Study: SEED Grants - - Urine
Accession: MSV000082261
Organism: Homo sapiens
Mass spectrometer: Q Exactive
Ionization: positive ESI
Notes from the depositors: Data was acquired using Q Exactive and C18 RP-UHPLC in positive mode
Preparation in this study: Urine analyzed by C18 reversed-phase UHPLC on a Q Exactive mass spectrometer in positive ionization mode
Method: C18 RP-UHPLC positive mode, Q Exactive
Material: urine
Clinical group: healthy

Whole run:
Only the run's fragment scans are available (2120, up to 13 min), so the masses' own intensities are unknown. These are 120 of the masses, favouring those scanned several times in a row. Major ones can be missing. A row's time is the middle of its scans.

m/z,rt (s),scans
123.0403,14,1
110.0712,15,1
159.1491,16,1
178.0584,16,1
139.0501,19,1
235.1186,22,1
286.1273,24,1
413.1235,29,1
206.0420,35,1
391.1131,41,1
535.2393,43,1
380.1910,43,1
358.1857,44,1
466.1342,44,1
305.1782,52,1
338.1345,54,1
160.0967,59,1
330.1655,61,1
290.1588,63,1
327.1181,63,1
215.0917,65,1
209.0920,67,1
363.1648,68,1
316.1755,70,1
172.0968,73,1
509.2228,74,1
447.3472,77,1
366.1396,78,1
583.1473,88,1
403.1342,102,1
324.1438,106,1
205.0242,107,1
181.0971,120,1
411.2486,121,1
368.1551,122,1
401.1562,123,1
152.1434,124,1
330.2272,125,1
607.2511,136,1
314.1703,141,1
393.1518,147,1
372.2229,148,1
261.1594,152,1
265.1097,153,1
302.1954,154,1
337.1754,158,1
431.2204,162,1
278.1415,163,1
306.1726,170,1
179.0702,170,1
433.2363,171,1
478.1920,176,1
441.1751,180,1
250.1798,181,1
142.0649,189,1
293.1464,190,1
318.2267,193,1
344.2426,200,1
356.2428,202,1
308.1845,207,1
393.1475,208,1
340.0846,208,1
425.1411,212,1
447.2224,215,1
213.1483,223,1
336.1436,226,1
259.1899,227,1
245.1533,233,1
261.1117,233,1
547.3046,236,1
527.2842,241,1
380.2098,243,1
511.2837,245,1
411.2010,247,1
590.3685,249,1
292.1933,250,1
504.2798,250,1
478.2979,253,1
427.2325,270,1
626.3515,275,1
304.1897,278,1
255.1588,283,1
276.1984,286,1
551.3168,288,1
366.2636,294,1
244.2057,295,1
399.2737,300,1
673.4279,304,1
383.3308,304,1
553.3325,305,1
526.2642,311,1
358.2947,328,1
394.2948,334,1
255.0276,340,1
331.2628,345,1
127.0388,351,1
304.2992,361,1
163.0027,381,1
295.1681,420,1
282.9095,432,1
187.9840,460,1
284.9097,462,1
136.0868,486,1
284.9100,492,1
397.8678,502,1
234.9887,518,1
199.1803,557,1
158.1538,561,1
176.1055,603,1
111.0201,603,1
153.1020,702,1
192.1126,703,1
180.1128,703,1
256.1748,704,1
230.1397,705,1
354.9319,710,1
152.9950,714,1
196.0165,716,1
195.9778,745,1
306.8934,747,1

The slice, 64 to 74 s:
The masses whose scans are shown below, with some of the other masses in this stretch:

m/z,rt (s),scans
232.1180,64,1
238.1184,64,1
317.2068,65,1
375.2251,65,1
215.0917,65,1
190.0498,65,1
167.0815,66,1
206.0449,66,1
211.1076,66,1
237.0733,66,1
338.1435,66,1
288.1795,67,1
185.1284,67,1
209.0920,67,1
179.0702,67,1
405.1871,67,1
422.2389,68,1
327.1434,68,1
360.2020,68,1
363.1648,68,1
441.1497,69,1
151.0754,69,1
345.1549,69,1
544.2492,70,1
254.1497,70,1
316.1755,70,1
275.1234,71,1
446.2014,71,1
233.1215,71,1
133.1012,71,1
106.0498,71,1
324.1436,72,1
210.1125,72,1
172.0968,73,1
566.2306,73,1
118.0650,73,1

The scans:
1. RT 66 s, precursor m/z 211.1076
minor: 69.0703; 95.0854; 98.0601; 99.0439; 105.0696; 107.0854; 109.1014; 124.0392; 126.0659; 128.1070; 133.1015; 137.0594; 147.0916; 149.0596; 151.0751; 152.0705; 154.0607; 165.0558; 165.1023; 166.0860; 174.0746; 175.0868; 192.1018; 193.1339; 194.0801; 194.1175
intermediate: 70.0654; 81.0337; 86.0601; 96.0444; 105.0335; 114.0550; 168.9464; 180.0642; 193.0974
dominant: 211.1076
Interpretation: C10H15N2O3+; most likely C10H14N2O3 as [M+H]+. No structure assigned. Class: Carboxylic acids and derivatives.
Fragment ions: 69.0703: C5H9+; 70.0654: C4H8N+; 81.0337: C5H5O+; 86.0601: C4H8NO+; 95.0854: C7H11+; 96.0444: C5H6NO+; 98.0601: C5H8NO+; 99.0439: C5H7O2+; 105.0335: C7H5O+; 105.0696: C8H9+; 107.0854: C8H11+; 109.1014: C8H13+; 114.0550: C5H8NO2+ (C5H7NO lost); 124.0392: C6H6NO2+ (C4H9NO lost); 128.1070: C7H14NO+ (C3HNO2 lost); 137.0594: C8H9O2+ (C2H6N2O lost); 147.0916: C9H11N2+ (CH2O2 + H2O lost); 149.0596: C9H9O2+ (CH6N2O lost); 151.0751: C9H11O2+ (CH4N2O lost); 152.0705: C8H10NO2+ (C2H5NO lost); 165.1023: C9H13N2O+ (CH2O2 lost); 166.0860: C9H12NO2+ (CH3NO lost); 175.0868: C10H11N2O+ (2 H2O lost); 193.0974: C10H13N2O2+ (H2O lost); 194.0801: C10H12NO3+ (NH3 lost); 211.1076: C10H15N2O3+ precursor

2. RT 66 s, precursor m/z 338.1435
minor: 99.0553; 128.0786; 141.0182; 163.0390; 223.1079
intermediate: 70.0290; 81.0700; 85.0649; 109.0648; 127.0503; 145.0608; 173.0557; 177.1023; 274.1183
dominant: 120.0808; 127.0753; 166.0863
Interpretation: Composition C13H24NO9+; not identified further.
Fragment ions: 81.0700: C6H9+; 85.0649: C5H9O+; 109.0648: C7H9O+; 127.0753: C7H11O2+; 141.0182: C6H5O4+; 163.0390: C9H7O3+; 166.0863: C9H12NO2+

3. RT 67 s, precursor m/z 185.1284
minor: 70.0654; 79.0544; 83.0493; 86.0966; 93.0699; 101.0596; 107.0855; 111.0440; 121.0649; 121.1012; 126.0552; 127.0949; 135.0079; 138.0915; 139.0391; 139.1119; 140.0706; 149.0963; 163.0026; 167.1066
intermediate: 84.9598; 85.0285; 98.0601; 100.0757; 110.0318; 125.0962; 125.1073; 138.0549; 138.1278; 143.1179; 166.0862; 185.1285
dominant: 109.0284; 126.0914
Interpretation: C9H17N2O2+; most likely C9H16N2O2 as [M+H]+. No structure assigned.
Fragment ions: 85.0285: C4H5O2+; 98.0601: C5H8NO+ (C4H9NO lost); 100.0757: C5H10NO+ (C4H7NO lost); 107.0855: C8H11+ (CH6N2O2 lost); 125.0962: C8H13O+ (CH4N2O lost); 125.1073: C7H13N2+ (C2H4O2 lost); 126.0914: C7H12NO+ (C2H5NO lost); 143.1179: C7H15N2O+ (C2H2O lost); 185.1285: C9H17N2O2+ precursor
Ranked candidates for C9H16N2O2 [M+H]+: N-[3-(2-oxopyrrolidin-1-yl)propyl]acetamide, CC(=O)NCCCN1CCCC1=O 48%; something else 52%

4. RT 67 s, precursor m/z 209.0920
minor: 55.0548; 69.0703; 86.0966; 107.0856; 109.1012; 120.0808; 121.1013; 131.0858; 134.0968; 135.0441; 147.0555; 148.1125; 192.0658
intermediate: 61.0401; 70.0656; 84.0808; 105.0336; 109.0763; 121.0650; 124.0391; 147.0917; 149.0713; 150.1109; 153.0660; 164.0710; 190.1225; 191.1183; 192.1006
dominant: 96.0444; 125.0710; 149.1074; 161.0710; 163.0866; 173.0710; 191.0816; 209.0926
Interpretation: C10H13N2O3+; most likely C10H12N2O3 as [M+H]+. No structure assigned.
Fragment ions: 55.0548: C4H7+; 69.0703: C5H9+; 70.0656: C4H8N+; 84.0808: C5H10N+; 96.0444: C5H6NO+; 105.0336: C7H5O+; 107.0856: C8H11+; 109.0763: C6H9N2+; 109.1012: C8H13+ (C2N2O3 lost); 120.0808: C8H10N+ (C2H3NO3 lost); 121.0650: C8H9O+ (C2H4N2O2 lost); 121.1013: C9H13+ (CN2O3 lost); 124.0391: C6H6NO2+ (C4H7NO lost); 125.0710: C6H9N2O+ (C4H4O2 lost); 134.0968: C9H12N+ (CHNO3 lost); 135.0441: C8H7O2+ (C2H6N2O lost); 147.0555: C8H7N2O+ (C2H6O2 lost); 147.0917: C9H11N2+ (CH2O3 lost); 149.0713: C8H9N2O+ (C2H4O2 lost); 153.0660: C7H9N2O2+ (C3H4O lost); 161.0710: C9H9N2O+ (CH4O2 lost); 163.0866: C9H11N2O+ (CH2O2 lost); 164.0710: C9H10NO2+ (CH3NO lost); 173.0710: C10H9N2O+ (2 H2O lost); 191.0816: C10H11N2O2+ (H2O lost); 192.0658: C10H10NO3+ (NH3 lost); 209.0926: C10H13N2O3+ precursor
Ranked candidates for C10H12N2O3 [M+H]+: Allobarbital, C=CCC1(CC=C)C(=O)NC(=O)NC1=O 17%; 2,2-bis(hydroxymethyl)-1,3-dihydroquinazolin-4-one, O=C1NC(CO)(CO)Nc2ccccc21 9%; something else 74%

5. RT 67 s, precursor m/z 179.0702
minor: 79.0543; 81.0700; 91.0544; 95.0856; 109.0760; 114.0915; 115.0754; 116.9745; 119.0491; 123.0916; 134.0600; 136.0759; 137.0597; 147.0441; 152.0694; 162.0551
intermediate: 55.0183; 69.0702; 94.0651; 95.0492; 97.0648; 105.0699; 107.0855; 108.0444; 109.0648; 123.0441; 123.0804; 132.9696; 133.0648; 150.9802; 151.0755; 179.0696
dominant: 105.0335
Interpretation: Composition C10H11O3+; not identified further.
Fragment ions: 55.0183: C3H3O+; 95.0492: C6H7O+ (C4H4O2 lost); 95.0856: C7H11+ (C3O3 lost); 97.0648: C6H9O+ (C4H2O2 lost); 105.0335: C7H5O+ (C3H6O2 lost); 105.0699: C8H9+ (C2H2O3 lost); 107.0855: C8H11+ (C2O3 lost); 109.0648: C7H9O+ (C3H2O2 lost); 123.0441: C7H7O2+ (C3H4O lost); 123.0804: C8H11O+ (C2O2 lost); 133.0648: C9H9O+ (CH2O2 lost); 147.0441: C9H7O2+ (CH4O lost); 151.0755: C9H11O2+ (CO lost); 179.0696: C10H11O3+ precursor

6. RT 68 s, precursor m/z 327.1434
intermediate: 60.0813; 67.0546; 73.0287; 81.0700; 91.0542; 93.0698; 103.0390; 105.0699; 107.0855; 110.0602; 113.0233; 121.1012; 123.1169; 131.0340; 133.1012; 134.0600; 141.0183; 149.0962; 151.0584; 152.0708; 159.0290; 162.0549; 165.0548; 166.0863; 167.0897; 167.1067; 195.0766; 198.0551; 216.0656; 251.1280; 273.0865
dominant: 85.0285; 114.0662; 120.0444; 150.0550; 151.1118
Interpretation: Tentative composition C16H23O7+.
Fragment ions: 67.0546: C5H7+; 73.0287: C3H5O2+; 81.0700: C6H9+; 85.0285: C4H5O2+; 91.0542: C7H7+; 93.0698: C7H9+; 103.0390: C4H7O3+; 105.0699: C8H9+; 107.0855: C8H11+; 113.0233: C5H5O3+; 121.1012: C9H13+; 123.1169: C9H15+; 131.0340: C5H7O4+; 133.1012: C10H13+; 141.0183: C6H5O4+; 149.0962: C10H13O+; 151.1118: C10H15O+; 159.0290: C6H7O5+; 165.0548: C9H9O3+; 167.1067: C10H15O2+; 251.1280: C14H19O4+ (C2H4O3 lost)

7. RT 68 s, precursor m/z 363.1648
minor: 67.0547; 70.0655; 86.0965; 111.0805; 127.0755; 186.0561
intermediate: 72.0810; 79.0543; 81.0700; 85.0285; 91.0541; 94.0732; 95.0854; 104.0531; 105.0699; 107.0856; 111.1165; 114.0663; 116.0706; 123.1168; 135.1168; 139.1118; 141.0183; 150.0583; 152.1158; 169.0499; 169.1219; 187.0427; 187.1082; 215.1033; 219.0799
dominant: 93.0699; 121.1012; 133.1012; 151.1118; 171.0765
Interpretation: C16H27O9+; most likely C16H26O9 as [M+H]+. No structure assigned.
Fragment ions: 67.0547: C5H7+; 79.0543: C6H7+; 81.0700: C6H9+; 85.0285: C4H5O2+; 91.0541: C7H7+; 93.0699: C7H9+; 95.0854: C7H11+; 105.0699: C8H9+; 107.0856: C8H11+; 111.0805: C7H11O+; 111.1165: C8H15+; 121.1012: C9H13+; 123.1168: C9H15+; 127.0755: C7H11O2+; 133.1012: C10H13+; 135.1168: C10H15+; 139.1118: C9H15O+; 141.0183: C6H5O4+; 151.1118: C10H15O+; 169.0499: C8H9O4+; 169.1219: C10H17O2+

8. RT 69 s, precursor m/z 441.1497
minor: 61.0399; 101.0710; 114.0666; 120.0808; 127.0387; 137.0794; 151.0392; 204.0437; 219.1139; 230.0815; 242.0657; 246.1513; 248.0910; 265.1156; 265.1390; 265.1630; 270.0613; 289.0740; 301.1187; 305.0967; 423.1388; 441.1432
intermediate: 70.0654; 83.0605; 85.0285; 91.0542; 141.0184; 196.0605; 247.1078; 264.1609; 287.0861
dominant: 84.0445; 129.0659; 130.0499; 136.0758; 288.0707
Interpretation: C19H25N2O10+; most likely C19H24N2O10 as [M+H]+. No structure assigned. Class: Carboxylic acids and derivatives.
Fragment ions: 70.0654: C4H8N+; 83.0605: C4H7N2+; 84.0445: C4H6NO+; 85.0285: C4H5O2+; 91.0542: C7H7+; 127.0387: C6H7O3+; 129.0659: C5H9N2O2+; 130.0499: C5H8NO3+; 136.0758: C8H10NO+; 141.0184: C6H5O4+; 151.0392: C8H7O3+; 196.0605: C9H10NO4+; 247.1078: C13H15N2O3+; 287.0861: C11H15N2O7+; 288.0707: C11H14NO8+
Ranked candidates for C19H24N2O10 [M+H]+: NC(=O)CCC(NC(=O)Cc1ccccc1)C(=O)OC1OC(C(=O)O)C(O)C(O)C1O (in silico) 13%; something else 87%

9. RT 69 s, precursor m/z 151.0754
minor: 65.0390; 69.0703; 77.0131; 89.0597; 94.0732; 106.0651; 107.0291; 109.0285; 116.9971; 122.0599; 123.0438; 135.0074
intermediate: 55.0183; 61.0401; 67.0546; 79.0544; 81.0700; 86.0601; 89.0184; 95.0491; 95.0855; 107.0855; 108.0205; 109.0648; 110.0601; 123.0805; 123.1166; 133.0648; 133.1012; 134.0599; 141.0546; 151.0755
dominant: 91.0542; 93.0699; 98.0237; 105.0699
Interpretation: Composition C9H11O2+; not identified further.
Fragment ions: 55.0183: C3H3O+ (C6H8O lost); 65.0390: C5H5+ (C4H6O2 lost); 67.0546: C5H7+ (C4H4O2 lost); 79.0544: C6H7+ (C3H4O2 lost); 81.0700: C6H9+ (C3H2O2 lost); 91.0542: C7H7+ (C2H4O2 lost); 93.0699: C7H9+ (C2H2O2 lost); 95.0491: C6H7O+ (C3H4O lost); 95.0855: C7H11+ (C2O2 lost); 105.0699: C8H9+ (CH2O2 lost); 107.0855: C8H11+ (CO2 lost); 109.0648: C7H9O+ (C2H2O lost); 123.0805: C8H11O+ (CO lost); 133.0648: C9H9O+ (H2O lost); 151.0755: C9H11O2+ precursor

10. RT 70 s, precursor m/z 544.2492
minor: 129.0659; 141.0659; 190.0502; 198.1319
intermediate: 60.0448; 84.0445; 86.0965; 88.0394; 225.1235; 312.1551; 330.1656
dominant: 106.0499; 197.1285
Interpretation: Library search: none. Ranked ion formulas (unconfirmed): C24H38N3O11+, score 0.73. Top candidate: [M+H]+ of C24H37N3O11. Under C24H38N3O11+: assigned ions: 330.1656 C14H24N3O6+, 312.1551 C14H22N3O5+, 225.1235 C11H17N2O3+, 197.1285 C10H17N2O2+, 190.0502 C10H8NO3+, 106.0499 C3H8NO3+, 88.0394 C3H6NO2+, 86.0965 C5H12N+, 84.0445 C4H6NO+, 60.0448 C2H6NO+.

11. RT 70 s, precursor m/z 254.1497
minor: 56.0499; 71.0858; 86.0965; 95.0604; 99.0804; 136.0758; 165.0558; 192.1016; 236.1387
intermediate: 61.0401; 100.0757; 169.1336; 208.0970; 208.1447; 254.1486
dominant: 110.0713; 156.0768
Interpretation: C12H19N3O3, [M+H]+, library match (level 2). SMILES CCCCCC(=O)NC(Cc1c[nH]cn1)C(=O)O.
Fragment ions: 56.0499: C3H6N+; 71.0858: C5H11+ (*CCCCC); 86.0965: C5H12N+; 95.0604: C5H7N2+; 99.0804: C6H11O+ (*C(=O)CCCCC); 100.0757: C5H10NO+; 110.0713: C5H8N3+ histidine immonium; 136.0758: C8H10NO+; 156.0768: C6H10N3O2+ (*NC(Cc1c[nH]cn1)C(=O)O); 169.1336: C9H17N2O+ (C3H3NO2 lost); 192.1016: C11H14NO2+ (CH6N2O lost); 208.0970: C11H14NO3+ (CH6N2 lost); 208.1447: C11H18N3O+ (CH2O2 lost); 236.1387: C12H18N3O2+ (H2O lost); 254.1486: C12H20N3O3+ precursor

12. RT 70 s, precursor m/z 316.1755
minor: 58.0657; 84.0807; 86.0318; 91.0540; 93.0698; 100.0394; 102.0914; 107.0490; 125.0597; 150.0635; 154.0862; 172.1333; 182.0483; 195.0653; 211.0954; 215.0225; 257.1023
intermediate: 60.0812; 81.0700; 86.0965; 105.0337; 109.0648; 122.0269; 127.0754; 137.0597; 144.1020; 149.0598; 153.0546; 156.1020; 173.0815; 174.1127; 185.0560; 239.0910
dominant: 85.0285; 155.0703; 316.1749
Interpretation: acylcarnitine; CAR 8:2;O2; C15H25NO6; [M+H]+.
Fragment ions: 60.0812: C3H10N+; 81.0700: C6H9+; 85.0285: C4H5O2+; 86.0965: C5H12N+; 105.0337: C7H5O+; 107.0490: C7H7O+; 109.0648: C7H9O+; 125.0597: C7H9O2+; 127.0754: C7H11O2+; 137.0597: C8H9O2+; 144.1020: C7H14NO2+; 149.0598: C9H9O2+; 153.0546: C8H9O3+; 155.0703: C8H11O3+; 156.1020: C8H14NO2+; 172.1333: C9H18NO2+; 173.0815: C8H13O4+; 174.1127: C8H16NO3+; 239.0910: C12H15O5+; 257.1023: C12H17O6+ (C3H9N lost); 316.1749: C15H26NO6+ precursor

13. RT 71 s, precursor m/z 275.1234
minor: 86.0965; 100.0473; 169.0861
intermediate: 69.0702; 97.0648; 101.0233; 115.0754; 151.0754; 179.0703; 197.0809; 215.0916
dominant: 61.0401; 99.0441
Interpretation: C11H19N2O6+; most likely C11H18N2O6 as [M+H]+. No structure assigned.
Fragment ions: 69.0702: C5H9+; 97.0648: C6H9O+; 99.0441: C5H7O2+; 101.0233: C4H5O3+; 115.0754: C6H11O2+; 151.0754: C9H11O2+; 179.0703: C10H11O3+; 197.0809: C10H13O4+ (CH6N2O2 lost); 215.0916: C10H15O5+ (CH4N2O lost)

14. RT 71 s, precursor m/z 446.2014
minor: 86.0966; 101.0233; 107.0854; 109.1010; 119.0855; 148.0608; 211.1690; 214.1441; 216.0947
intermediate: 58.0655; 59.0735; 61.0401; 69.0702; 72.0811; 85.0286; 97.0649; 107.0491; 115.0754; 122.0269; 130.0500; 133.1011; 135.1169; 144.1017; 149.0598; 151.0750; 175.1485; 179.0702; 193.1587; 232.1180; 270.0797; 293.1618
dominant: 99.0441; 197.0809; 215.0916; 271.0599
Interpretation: Tentative composition C20H32NO10+.
Fragment ions: 69.0702: C5H9+; 85.0286: C4H5O2+; 97.0649: C6H9O+; 99.0441: C5H7O2+; 101.0233: C4H5O3+; 107.0491: C7H7O+; 115.0754: C6H11O2+; 133.1011: C10H13+; 135.1169: C10H15+; 149.0598: C9H9O2+; 151.0750: C9H11O2+; 175.1485: C13H19+; 179.0702: C10H11O3+; 193.1587: C13H21O+; 197.0809: C10H13O4+; 211.1690: C13H23O2+; 215.0916: C10H15O5+; 232.1180: C10H18NO5+

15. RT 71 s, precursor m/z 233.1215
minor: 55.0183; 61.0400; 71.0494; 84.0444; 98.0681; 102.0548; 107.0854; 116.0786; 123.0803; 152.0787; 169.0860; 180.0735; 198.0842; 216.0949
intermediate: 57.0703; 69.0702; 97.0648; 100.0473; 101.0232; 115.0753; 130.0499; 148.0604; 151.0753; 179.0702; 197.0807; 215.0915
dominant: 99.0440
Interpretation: C10H18NO5+; most likely C10H14O5 as [M+NH4]+. No structure assigned. What was isolated is the M+1 isotope of that ion.

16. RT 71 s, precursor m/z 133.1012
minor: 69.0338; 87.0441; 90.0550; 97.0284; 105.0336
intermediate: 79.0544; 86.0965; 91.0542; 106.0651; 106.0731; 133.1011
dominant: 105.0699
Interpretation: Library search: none. No formula scored well. Mass differences fit C2H4 to 105.0699, C3H6 to 91.0542. By mass alone: 105.0699 C8H9+, 91.0542 C7H7+, 79.0544 C6H7+.

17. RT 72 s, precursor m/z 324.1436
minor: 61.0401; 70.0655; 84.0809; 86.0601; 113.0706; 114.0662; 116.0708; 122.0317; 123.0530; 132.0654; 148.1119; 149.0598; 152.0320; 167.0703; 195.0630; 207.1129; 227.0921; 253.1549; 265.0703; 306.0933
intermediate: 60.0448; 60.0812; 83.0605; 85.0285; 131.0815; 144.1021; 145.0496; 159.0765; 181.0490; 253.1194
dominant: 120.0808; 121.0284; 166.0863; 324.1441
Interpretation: Composition C16H22NO6+; not identified further.
Fragment ions: 60.0448: C2H6NO+; 60.0812: C3H10N+; 85.0285: C4H5O2+; 120.0808: C8H10N+; 121.0284: C7H5O2+; 144.1021: C7H14NO2+; 145.0496: C6H9O4+; 166.0863: C9H12NO2+; 167.0703: C9H11O3+; 181.0490: C9H9O4+; 324.1441: C16H22NO6+ precursor

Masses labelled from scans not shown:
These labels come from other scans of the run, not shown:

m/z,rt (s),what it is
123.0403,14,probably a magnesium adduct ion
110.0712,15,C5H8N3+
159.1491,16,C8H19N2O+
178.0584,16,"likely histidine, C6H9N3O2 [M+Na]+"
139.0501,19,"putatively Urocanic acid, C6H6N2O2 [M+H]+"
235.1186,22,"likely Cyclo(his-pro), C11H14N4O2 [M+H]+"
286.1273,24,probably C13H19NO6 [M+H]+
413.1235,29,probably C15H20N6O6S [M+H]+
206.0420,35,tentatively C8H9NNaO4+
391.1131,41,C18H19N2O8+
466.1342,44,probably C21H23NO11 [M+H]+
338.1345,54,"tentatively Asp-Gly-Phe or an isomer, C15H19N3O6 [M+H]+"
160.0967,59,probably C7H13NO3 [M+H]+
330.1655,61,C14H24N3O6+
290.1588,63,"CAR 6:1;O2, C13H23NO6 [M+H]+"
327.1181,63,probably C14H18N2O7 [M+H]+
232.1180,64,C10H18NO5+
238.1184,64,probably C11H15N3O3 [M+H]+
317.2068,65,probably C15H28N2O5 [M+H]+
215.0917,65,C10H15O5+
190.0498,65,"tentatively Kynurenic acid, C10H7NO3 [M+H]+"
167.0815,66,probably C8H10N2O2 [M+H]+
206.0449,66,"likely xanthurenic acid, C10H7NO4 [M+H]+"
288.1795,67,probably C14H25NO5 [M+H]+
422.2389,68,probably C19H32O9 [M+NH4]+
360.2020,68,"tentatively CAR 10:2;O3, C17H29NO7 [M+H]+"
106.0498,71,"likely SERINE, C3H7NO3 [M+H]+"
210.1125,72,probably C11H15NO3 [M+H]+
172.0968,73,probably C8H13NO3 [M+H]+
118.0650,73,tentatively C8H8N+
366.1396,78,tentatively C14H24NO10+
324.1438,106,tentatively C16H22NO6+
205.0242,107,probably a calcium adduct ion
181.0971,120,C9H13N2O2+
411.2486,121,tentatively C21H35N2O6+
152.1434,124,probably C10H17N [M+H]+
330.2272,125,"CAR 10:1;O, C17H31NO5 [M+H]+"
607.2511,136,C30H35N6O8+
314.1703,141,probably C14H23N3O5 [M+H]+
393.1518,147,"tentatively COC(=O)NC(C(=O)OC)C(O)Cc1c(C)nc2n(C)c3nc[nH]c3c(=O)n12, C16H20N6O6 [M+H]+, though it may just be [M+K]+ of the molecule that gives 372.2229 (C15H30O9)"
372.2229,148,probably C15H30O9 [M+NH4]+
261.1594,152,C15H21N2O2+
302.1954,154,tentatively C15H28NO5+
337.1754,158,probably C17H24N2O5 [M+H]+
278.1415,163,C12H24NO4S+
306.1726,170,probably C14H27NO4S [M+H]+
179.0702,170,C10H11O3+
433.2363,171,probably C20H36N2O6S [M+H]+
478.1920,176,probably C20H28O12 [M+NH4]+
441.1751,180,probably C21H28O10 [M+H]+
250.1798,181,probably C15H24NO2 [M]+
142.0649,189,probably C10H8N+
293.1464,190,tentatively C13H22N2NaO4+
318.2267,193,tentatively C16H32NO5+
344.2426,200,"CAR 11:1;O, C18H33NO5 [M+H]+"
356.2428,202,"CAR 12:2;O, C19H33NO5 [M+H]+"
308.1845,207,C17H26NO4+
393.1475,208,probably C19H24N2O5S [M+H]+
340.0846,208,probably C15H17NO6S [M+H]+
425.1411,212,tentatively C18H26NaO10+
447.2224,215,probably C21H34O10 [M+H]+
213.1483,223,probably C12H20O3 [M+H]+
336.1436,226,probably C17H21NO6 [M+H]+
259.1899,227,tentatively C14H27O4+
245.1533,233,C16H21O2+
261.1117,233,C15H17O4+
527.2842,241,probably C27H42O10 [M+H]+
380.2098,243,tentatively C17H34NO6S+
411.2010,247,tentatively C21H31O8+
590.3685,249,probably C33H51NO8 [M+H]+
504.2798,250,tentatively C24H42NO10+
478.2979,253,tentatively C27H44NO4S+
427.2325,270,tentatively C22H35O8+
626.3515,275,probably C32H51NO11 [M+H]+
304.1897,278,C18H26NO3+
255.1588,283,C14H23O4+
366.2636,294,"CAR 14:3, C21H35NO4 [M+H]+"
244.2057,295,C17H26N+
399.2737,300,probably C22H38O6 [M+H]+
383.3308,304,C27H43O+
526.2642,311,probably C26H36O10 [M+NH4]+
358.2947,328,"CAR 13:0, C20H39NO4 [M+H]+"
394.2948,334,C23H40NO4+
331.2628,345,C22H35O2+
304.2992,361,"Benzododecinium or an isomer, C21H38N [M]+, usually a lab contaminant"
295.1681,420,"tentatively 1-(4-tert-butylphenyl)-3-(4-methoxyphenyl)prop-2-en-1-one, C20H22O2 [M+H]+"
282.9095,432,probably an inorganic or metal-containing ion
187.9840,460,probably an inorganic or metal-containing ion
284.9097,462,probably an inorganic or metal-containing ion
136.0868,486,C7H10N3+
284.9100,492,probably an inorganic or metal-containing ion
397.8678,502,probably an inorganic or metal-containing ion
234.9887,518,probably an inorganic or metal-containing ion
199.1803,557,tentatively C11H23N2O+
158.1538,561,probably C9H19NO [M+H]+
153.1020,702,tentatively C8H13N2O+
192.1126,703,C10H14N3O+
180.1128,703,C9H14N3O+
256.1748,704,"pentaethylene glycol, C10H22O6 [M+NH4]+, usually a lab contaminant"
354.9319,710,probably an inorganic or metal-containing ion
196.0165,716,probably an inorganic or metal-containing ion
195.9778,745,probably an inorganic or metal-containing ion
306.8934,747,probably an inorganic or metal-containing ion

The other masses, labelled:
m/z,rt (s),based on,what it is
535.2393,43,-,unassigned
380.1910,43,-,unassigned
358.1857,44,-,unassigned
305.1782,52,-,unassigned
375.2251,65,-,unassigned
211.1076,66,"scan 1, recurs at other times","probably C10H14N2O3 [M+H]+ (perhaps background, or a peak's tail)"
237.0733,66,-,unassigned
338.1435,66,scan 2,C13H24NO9+
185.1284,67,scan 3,probably C9H16N2O2 [M+H]+
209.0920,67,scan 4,probably C10H12N2O3 [M+H]+
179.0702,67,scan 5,C10H11O3+
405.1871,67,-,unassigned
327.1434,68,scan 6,tentatively C16H23O7+
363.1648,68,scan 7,probably C16H26O9 [M+H]+
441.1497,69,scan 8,probably C19H24N2O10 [M+H]+
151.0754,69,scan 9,C9H11O2+
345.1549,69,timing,probably [M+H-H2O]+ of the molecule that gives 363.1648 (C16H26O9)
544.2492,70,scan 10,unassigned
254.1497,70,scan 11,"putatively CCCCCC(=O)NC(Cc1c[nH]cn1)C(=O)O, C12H19N3O3 [M+H]+"
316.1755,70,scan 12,"CAR 8:2;O2, C15H25NO6 [M+H]+"
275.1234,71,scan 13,probably C11H18N2O6 [M+H]+
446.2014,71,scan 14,tentatively C20H32NO10+
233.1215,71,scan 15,perhaps an isotope peak of C10H18NO5+
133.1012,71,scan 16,unassigned
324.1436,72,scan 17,C16H22NO6+
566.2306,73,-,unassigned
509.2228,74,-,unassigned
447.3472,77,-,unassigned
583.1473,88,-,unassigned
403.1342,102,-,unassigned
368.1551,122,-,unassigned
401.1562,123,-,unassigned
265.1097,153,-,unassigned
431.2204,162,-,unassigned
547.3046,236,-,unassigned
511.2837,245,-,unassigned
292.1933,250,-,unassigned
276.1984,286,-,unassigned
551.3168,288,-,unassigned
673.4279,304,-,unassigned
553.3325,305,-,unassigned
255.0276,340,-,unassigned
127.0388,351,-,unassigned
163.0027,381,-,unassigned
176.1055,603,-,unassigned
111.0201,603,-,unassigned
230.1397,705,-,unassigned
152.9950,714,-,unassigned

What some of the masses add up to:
- At 68 s, 2 masses probably come from one molecule, C16H26O9: 363.1648 [M+H]+ and 345.1549 [M+H-H2O]+.